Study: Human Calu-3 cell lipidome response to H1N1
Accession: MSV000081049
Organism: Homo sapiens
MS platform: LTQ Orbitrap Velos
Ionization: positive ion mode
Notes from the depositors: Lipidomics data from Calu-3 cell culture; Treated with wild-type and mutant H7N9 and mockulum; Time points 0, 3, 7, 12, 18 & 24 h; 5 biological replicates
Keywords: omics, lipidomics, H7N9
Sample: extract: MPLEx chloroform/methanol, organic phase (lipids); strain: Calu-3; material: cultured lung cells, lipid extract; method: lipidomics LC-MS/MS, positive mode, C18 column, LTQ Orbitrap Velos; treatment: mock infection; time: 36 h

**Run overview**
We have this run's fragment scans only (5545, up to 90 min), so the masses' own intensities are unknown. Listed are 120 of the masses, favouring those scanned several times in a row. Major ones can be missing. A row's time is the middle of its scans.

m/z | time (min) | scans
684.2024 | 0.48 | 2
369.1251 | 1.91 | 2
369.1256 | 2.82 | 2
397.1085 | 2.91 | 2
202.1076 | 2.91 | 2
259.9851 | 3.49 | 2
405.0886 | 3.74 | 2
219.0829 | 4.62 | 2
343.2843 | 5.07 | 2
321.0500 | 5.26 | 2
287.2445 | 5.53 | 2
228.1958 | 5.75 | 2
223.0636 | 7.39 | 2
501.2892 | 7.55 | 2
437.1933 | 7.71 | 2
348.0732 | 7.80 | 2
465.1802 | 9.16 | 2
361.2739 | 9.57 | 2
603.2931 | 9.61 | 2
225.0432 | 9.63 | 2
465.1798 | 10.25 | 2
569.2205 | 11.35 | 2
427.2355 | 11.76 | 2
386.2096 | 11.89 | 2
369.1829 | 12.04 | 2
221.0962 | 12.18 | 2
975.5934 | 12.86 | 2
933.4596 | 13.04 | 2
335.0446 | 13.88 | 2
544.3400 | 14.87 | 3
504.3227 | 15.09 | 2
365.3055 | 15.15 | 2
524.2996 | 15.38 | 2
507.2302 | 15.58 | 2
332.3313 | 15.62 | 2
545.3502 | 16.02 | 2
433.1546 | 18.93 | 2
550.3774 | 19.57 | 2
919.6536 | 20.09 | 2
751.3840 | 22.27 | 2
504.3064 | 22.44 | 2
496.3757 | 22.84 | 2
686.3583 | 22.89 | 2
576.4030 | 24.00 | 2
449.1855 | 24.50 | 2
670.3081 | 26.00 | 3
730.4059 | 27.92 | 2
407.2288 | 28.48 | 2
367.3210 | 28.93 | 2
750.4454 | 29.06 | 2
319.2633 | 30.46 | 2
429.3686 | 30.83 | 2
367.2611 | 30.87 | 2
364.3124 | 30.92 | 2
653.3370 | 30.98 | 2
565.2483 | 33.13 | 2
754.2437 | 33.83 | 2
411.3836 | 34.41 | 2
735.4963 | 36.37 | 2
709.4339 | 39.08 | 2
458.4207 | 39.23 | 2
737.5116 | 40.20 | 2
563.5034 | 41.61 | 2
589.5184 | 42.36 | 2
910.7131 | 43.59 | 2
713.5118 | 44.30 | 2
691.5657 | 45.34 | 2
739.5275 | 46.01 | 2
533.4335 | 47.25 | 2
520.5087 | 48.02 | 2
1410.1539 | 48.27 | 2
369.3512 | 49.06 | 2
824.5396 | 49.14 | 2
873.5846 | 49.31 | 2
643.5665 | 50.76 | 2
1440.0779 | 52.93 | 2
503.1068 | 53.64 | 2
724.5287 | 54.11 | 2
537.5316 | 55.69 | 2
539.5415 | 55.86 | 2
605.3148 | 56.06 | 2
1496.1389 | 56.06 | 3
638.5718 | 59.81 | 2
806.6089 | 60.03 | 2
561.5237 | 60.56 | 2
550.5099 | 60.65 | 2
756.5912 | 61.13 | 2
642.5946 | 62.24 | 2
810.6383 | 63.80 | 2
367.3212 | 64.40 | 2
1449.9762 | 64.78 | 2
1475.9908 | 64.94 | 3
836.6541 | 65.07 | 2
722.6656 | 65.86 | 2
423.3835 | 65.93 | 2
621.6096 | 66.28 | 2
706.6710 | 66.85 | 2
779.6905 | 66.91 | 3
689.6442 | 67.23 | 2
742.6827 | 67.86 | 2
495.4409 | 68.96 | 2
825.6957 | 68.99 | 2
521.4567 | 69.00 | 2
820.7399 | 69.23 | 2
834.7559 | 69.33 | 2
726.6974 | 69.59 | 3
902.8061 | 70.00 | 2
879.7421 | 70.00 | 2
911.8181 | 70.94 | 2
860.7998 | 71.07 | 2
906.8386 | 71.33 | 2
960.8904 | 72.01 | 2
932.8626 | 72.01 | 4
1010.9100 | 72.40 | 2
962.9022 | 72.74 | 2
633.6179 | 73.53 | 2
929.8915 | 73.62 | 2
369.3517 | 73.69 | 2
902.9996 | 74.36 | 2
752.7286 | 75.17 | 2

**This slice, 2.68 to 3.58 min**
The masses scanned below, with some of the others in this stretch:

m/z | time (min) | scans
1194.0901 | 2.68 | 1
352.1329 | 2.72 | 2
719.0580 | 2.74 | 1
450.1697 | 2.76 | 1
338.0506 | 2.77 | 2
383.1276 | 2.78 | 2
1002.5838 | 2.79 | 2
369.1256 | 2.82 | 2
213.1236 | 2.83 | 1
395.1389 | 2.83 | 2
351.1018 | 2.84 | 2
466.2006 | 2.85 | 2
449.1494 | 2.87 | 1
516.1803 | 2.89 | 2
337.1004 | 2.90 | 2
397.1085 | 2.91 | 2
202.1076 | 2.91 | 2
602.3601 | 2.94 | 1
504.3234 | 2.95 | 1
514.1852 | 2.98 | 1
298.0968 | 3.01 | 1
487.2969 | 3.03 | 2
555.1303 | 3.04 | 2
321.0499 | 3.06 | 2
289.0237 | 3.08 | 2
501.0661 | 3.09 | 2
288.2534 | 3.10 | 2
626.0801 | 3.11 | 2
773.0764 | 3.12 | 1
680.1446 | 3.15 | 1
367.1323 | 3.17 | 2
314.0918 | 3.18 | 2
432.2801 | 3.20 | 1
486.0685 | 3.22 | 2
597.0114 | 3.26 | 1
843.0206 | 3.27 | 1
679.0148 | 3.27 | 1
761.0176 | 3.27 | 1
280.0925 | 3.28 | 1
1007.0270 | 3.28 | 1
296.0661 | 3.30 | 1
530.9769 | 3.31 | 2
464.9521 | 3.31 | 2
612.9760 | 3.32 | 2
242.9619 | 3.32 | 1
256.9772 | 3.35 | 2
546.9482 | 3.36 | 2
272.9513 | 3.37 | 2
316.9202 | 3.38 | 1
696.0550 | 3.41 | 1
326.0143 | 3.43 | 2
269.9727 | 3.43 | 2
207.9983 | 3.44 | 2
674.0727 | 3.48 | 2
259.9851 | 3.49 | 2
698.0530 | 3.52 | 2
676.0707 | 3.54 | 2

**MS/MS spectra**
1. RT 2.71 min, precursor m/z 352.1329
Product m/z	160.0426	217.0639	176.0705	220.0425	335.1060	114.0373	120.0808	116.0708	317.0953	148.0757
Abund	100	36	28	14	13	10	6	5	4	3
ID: The ion is C16H22N3O4S+.
Assigned peaks: 114.0373 C5H8NS+; 116.0708 C5H10NO2+; 120.0808 C8H10N+; 160.0426 C6H10NO2S+ (C10H12N2O2 lost); 176.0705 C10H10NO2+ (C6H12N2O2S lost); 217.0639 C8H13N2O3S+ (C8H9NO lost); 220.0425 C11H10NO2S+ (C5H12N2O2 lost); 335.1060 C16H19N2O4S+ (NH3 lost)

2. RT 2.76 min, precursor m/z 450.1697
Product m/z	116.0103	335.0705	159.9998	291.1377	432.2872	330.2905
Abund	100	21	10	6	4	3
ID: Candidate ion formulas, none certain: C21H28N3O6S+ 0.37. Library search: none.

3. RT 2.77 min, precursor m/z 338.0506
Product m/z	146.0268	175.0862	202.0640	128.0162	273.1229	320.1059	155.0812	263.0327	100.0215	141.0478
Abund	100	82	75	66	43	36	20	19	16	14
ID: No formula scored well. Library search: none.

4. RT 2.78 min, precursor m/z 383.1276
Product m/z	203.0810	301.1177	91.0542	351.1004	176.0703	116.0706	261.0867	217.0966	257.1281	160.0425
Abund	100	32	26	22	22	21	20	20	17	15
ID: Likely formula C17H22N2O6S ([M+H]+, ion C17H23N2O6S+).
Assigned peaks: 91.0542 C7H7+; 116.0706 C5H10NO2+; 160.0425 C6H10NO2S+; 176.0703 C10H10NO2+; 203.0810 C11H11N2O2+ (C6H12O4S lost); 217.0966 C12H13N2O2+ (C5H10O4S lost); 257.1281 C15H17N2O2+ (C2H6O4S lost); 261.0867 C13H13N2O4+ (C4H10O2S lost); 301.1177 C16H17N2O4+; 351.1004 C16H19N2O5S+ (CH4O lost)

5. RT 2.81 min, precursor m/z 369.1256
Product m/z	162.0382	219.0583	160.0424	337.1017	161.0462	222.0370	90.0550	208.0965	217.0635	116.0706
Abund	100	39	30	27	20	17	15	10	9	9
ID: Fragments with one fitting formula: 116.0706 C5H10NO2+, 90.0550 C3H8NO2+. No formula scored well. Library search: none.

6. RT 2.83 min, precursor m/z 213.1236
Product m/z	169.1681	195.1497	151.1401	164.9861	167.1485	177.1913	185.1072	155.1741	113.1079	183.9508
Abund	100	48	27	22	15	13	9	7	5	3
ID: Tentative composition C10H17N2O3+. A better scan would help confirm this. Some main peaks are unassigned, so the spectrum may be mixed.

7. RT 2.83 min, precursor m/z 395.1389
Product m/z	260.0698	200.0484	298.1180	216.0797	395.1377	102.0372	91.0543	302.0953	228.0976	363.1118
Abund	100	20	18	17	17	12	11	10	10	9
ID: Candidate ion formulas, none certain: C17H23N4O5S+ 0.78. Top candidate: [M+H]+ of C17H22N4O5S. Under C17H23N4O5S+: fragments: 363.1118 C16H19N4O4S+, 302.0953 C15H16N3O2S+, 298.1180 C16H16N3O3+, 260.0698 C9H14N3O4S+, 228.0976 C9H14N3O4+, 216.0797 C8H14N3O2S+, 200.0484 C7H10N3O2S+, 102.0372 C4H8NS+, 91.0543 C7H7+. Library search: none.

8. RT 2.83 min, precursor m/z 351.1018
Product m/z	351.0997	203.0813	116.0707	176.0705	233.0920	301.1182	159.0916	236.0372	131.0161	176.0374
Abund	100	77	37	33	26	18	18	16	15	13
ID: Likely formula C16H18N2O5S ([M+H]+, ion C16H19N2O5S+).
Ranked candidates for C16H18N2O5S [M+H]+: CC1(C)C(C(=O)O)N2C(=O)C(NC(=O)Cc3ccccc3)C2S1=O 0.15; O=c1[nH]c(=O)n(C2OC(CS)C(O)C2O)cc1Cc1ccccc1 0.04; something else 0.81
Assigned peaks: 116.0707 C5H10NO2+; 131.0161 C5H7O2S+; 159.0916 C10H11N2+ (C6H8O5S lost); 176.0374 C6H10NO3S+ (C10H9NO2 lost); 176.0705 C10H10NO2+ (C6H9NO3S lost); 203.0813 C11H11N2O2+ (C5H8O3S lost); 233.0920 C12H13N2O3+ (C4H6O2S lost); 236.0372 C11H10NO3S+ (C5H9NO2 lost); 301.1182 C16H17N2O4+ (H2OS lost); 351.0997 C16H19N2O5S+ precursor

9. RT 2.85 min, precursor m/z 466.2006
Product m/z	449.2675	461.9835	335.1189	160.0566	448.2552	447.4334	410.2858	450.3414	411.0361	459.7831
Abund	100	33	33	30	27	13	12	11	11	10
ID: Tentative composition C22H32N3O6S+. A better scan would help confirm this.

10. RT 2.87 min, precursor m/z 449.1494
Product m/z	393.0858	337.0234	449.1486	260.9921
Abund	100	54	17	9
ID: Tentative composition C19H31O8P2+. A better scan would help confirm this.
Ranked candidates for C19H30O8P2 [M+H]+: CC(C)(C)c1ccc(OP2(=O)OCC3(COP(=O)(O)OC3)CO2)c(C(C)(C)C)c1 0.32; something else 0.68
Assigned peaks: 260.9921 C5H11O8P2+ (C14H20 lost); 337.0234 C11H15O8P2+ (C8H16 lost); 393.0858 C15H23O8P2+ (C4H8 lost); 449.1486 C19H31O8P2+ precursor

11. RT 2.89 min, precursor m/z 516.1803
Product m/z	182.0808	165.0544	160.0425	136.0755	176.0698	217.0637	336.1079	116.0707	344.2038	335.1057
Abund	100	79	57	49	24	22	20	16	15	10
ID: Fragments with one fitting formula: 136.0755 C8H10NO+, 116.0707 C5H10NO2+. Candidate ion formulas, none certain: C25H30N3O7S+ 0.40. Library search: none.

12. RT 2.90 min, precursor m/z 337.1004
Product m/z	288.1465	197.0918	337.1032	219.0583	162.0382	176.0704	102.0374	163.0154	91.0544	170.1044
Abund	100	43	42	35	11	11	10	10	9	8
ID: Fragments with one fitting formula: 91.0544 C7H7+. No formula scored well. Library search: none.

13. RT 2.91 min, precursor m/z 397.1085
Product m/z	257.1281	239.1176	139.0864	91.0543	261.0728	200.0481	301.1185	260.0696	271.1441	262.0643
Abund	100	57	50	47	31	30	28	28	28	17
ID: Fragments with one fitting formula: 139.0864 C7H11N2O+, 91.0543 C7H7+. No formula scored well. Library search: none.

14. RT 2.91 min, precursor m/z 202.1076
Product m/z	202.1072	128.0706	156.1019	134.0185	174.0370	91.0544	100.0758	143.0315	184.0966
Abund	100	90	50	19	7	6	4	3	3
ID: The ion is C9H16NO4+. Class: Carboxylic acids and derivatives.
Assigned peaks: 91.0544 C7H7+; 100.0758 C5H10NO+ (C4H6O3 lost); 128.0706 C6H10NO2+ (C3H6O2 lost); 156.1019 C8H14NO2+ (CH2O2 lost); 202.1072 C9H16NO4+ precursor

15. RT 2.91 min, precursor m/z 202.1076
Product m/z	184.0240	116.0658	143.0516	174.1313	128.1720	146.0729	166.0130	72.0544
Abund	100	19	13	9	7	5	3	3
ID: The ion is C9H16NO4+. A better scan would help confirm this. Some main peaks are unassigned, so the spectrum may be mixed.

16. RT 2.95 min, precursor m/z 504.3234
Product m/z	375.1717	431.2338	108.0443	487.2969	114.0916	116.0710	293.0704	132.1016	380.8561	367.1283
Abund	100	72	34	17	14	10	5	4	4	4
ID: Tentative composition C29H47NO4P+.
Assigned peaks: 375.1717 C21H28O4P+ (C8H19N lost); 431.2338 C25H36O4P+ (C4H11N lost); 487.2969 C29H44O4P+ (NH3 lost)

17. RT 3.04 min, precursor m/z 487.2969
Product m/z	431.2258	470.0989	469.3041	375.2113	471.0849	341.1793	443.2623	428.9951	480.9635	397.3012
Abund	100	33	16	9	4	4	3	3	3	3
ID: The ion is C29H44O4P+. A better scan would help confirm this. Some main peaks are unassigned, so the spectrum may be mixed.

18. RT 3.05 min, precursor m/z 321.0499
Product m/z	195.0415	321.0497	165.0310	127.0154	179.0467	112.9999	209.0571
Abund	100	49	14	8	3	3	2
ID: Candidate ion formulas, none certain: C8H19O9P2+ 0.87. Top candidate: [M+H]+ of C8H18O9P2. Under C8H19O9P2+: fragment formulas: 195.0415 C6H12O5P+, 165.0310 C5H10O4P+, 127.0154 C2H8O4P+. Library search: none.

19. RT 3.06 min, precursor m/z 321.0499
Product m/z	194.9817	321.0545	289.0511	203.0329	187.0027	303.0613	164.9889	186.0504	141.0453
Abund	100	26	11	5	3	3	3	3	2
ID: Candidate ion formulas, none certain: C9H13N4O7S+ 0.21. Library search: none.

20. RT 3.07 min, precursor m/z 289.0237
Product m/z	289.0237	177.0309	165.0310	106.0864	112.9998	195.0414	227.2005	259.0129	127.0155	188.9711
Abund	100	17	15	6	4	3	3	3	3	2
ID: [M+H]+ of C7H14O8P2, probably COP1(=O)OCC2(CO1)COP(=O)(OC)OC2.
Ranked candidates for C7H14O8P2 [M+H]+: COP1(=O)OCC2(CO1)COP(=O)(OC)OC2 0.76; something else 0.24
Assigned peaks: 112.9998 CH6O4P+ (C6H9O4P lost); 127.0155 C2H8O4P+ (C5H7O4P lost); 165.0310 C5H10O4P+ (C2H5O4P lost); 177.0309 C6H10O4P+ (CH5O4P lost); 188.9711 C2H7O6P2+ (C5H8O2 lost); 195.0414 C6H12O5P+ (CH3O3P lost); 259.0129 C6H13O7P2+ (CH2O lost); 289.0237 C7H15O8P2+ precursor

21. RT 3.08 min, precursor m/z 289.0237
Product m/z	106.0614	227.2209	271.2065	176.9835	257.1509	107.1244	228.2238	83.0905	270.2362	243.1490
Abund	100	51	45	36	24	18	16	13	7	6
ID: The ion is C7H15O8P2+. A better scan would help confirm this.

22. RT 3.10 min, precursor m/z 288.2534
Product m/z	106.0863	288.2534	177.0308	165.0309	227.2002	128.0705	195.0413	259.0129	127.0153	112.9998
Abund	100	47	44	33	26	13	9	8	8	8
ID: Tentatively Lauryl diethanolamide, CCCCCCCCCCCC(=O)N(CCO)CCO or a related isomer (C16H33NO3, [M+H]+).
Ranked candidates for C16H33NO3 [M+H]+: Lauryl diethanolamide, CCCCCCCCCCCC(=O)N(CCO)CCO 0.33; something else 0.67
Assigned peaks: 106.0863 C4H12NO2+ (C12H22O lost); 128.0705 C6H10NO2+; 227.2002 C14H27O2+ (C2H7NO lost); 288.2534 C16H34NO3+ precursor

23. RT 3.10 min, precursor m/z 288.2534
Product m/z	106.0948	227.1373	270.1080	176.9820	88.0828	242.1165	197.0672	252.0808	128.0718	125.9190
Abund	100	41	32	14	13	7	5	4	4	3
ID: Tentative composition C16H34NO3+. Some main peaks are unassigned, so the spectrum may be mixed.

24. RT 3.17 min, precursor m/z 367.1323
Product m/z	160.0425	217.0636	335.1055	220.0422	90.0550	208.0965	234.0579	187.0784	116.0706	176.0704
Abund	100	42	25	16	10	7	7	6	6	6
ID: [M+H]+ of C17H22N2O5S, probably COC(=O)C(NC(=O)Cc1ccccc1)C1NC(C(=O)O)C(C)(C)S1. Class: Carboxylic acids and derivatives.
Ranked candidates for C17H22N2O5S [M+H]+: COC(=O)C(NC(=O)Cc1ccccc1)C1NC(C(=O)O)C(C)(C)S1 0.72; something else 0.28
Assigned peaks: 90.0550 C3H8NO2+; 116.0706 C5H10NO2+; 160.0425 C6H10NO2S+ (piece *C1NC(C(=O)O)C(C)(C)S1); 176.0704 C10H10NO2+ (C7H13NO3S lost); 187.0784 C9H15O2S+ (C8H8N2O3 lost); 208.0965 C11H14NO3+ (piece *C(NC(=O)Cc1ccccc1)C(=O)OC); 217.0636 C8H13N2O3S+ (C9H10O2 lost); 220.0422 C11H10NO2S+ (C6H13NO3 lost); 234.0579 C12H12NO2S+ (C5H11NO3 lost); 335.1055 C16H19N2O4S+ (CH4O lost)

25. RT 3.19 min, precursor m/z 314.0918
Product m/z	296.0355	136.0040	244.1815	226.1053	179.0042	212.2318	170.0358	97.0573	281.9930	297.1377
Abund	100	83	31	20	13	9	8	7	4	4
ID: The ion is C11H16N5O4S+. A better scan would help confirm this.

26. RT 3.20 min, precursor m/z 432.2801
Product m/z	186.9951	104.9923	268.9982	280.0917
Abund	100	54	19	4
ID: The ion is C18H42NO10+. A better scan would help confirm this.

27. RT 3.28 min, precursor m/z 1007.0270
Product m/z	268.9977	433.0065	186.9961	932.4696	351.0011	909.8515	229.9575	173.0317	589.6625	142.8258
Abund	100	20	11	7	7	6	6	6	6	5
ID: Probably not a sample metabolite as such: salt cluster ion, C24H36O24Na13+.

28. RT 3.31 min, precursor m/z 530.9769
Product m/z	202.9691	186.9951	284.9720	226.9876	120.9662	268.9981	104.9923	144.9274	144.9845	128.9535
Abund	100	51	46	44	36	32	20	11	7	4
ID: Likely inorganic or metal-containing ion.

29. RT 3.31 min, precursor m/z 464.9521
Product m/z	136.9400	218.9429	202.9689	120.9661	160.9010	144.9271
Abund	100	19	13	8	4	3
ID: Likely inorganic or metal-containing ion.

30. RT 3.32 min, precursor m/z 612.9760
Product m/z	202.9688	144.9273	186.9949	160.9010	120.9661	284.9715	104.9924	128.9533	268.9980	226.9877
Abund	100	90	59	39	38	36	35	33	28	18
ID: Likely inorganic or metal-containing ion.

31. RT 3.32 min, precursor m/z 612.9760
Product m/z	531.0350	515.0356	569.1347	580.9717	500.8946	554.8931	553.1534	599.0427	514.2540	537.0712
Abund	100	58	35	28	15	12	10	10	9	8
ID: Likely inorganic or metal-containing ion. A better scan would help confirm this.

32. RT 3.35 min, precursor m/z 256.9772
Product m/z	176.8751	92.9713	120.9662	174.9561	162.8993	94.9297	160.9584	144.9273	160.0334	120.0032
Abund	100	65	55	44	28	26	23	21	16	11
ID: Likely inorganic or metal-containing ion.

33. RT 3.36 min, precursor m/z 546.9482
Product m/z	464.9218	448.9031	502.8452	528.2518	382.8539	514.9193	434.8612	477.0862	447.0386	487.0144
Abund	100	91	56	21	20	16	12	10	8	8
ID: Likely inorganic or metal-containing ion.

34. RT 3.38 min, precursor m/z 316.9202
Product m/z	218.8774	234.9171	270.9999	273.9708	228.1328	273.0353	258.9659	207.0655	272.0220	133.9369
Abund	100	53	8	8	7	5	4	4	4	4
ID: Likely inorganic or metal-containing ion.

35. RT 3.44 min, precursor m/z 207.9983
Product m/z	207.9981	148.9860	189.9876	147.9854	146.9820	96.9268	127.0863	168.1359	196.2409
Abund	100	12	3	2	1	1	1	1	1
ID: Tentative composition C3H8NNaO6P+.

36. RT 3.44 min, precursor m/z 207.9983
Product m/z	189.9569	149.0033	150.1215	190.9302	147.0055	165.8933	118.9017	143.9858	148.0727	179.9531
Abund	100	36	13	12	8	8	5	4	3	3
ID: Likely inorganic or metal-containing ion.

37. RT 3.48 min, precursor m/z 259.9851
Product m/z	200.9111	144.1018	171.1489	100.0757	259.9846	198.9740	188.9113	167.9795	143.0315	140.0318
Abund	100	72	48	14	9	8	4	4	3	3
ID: Neutral losses: C3H9N to 200.9111. No formula scored well. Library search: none.

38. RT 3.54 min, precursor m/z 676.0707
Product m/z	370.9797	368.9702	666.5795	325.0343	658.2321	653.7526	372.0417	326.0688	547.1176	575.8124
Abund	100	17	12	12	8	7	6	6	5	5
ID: Tentative composition C33H19NNaO14+.
Assigned peaks: 325.0343 C17H9O7+; 368.9702 C11H6NaO13+

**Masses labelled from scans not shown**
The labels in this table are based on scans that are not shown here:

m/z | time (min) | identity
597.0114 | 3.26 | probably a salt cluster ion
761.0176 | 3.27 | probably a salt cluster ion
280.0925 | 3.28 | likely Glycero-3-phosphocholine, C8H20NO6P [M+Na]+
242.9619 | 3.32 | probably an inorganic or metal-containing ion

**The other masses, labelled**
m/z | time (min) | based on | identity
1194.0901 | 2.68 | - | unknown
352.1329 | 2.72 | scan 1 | C16H22N3O4S+
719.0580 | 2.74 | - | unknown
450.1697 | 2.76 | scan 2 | unknown
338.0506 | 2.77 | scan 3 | unknown
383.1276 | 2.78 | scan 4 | probably C17H22N2O6S [M+H]+
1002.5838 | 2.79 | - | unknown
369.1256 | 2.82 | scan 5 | unknown
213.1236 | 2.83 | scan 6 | tentatively C10H17N2O3+ (the spectrum may be mixed)
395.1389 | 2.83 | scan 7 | unknown
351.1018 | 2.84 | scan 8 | probably C16H18N2O5S [M+H]+
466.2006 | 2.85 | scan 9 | tentatively C22H32N3O6S+
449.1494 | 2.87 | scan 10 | tentatively C19H31O8P2+
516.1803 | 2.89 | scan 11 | unknown
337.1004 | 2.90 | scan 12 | unknown
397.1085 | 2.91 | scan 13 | unknown
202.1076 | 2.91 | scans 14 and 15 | C9H16NO4+
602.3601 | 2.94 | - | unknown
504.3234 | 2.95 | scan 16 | tentatively C29H47NO4P+
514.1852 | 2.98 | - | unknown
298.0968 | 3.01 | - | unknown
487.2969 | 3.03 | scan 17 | probably C29H44O4P+ (the spectrum may be mixed)
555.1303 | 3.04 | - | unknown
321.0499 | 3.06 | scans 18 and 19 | unknown
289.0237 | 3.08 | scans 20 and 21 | likely COP1(=O)OCC2(CO1)COP(=O)(OC)OC2, C7H14O8P2 [M+H]+, usually a lab contaminant
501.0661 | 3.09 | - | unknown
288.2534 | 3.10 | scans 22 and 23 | tentatively Lauryl diethanolamide or an isomer, C16H33NO3 [M+H]+, usually a lab contaminant
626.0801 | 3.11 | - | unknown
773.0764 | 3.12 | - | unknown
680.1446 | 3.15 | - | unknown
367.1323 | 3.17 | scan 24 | likely COC(=O)C(NC(=O)Cc1ccccc1)C1NC(C(=O)O)C(C)(C)S1, C17H22N2O5S [M+H]+
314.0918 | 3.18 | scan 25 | probably C11H16N5O4S+
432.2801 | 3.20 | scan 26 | probably C18H42NO10+
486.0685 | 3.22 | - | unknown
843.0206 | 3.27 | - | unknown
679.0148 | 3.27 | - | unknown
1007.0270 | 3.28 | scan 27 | probably a salt cluster ion
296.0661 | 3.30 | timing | probably [M+K]+ of the molecule that gives 280.0925 (likely Glycero-3-phosphocholine)
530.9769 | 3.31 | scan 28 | probably an inorganic or metal-containing ion
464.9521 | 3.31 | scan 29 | probably an inorganic or metal-containing ion
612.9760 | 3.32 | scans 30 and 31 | probably an inorganic or metal-containing ion
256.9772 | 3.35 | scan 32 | probably an inorganic or metal-containing ion
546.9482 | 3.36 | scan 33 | probably an inorganic or metal-containing ion
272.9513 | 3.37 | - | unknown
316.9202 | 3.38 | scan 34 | probably an inorganic or metal-containing ion
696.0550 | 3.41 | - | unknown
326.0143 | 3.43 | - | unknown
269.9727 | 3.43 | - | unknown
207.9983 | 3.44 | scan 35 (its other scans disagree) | tentatively C3H8NNaO6P+
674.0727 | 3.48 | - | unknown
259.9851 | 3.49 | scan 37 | unknown
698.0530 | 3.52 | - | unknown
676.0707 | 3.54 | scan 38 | tentatively C33H19NNaO14+

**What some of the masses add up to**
- At 3.28 min, 2 masses probably come from one molecule, likely Glycero-3-phosphocholine (C8H20NO6P): 280.0925 [M+Na]+ and 296.0661 [M+K]+.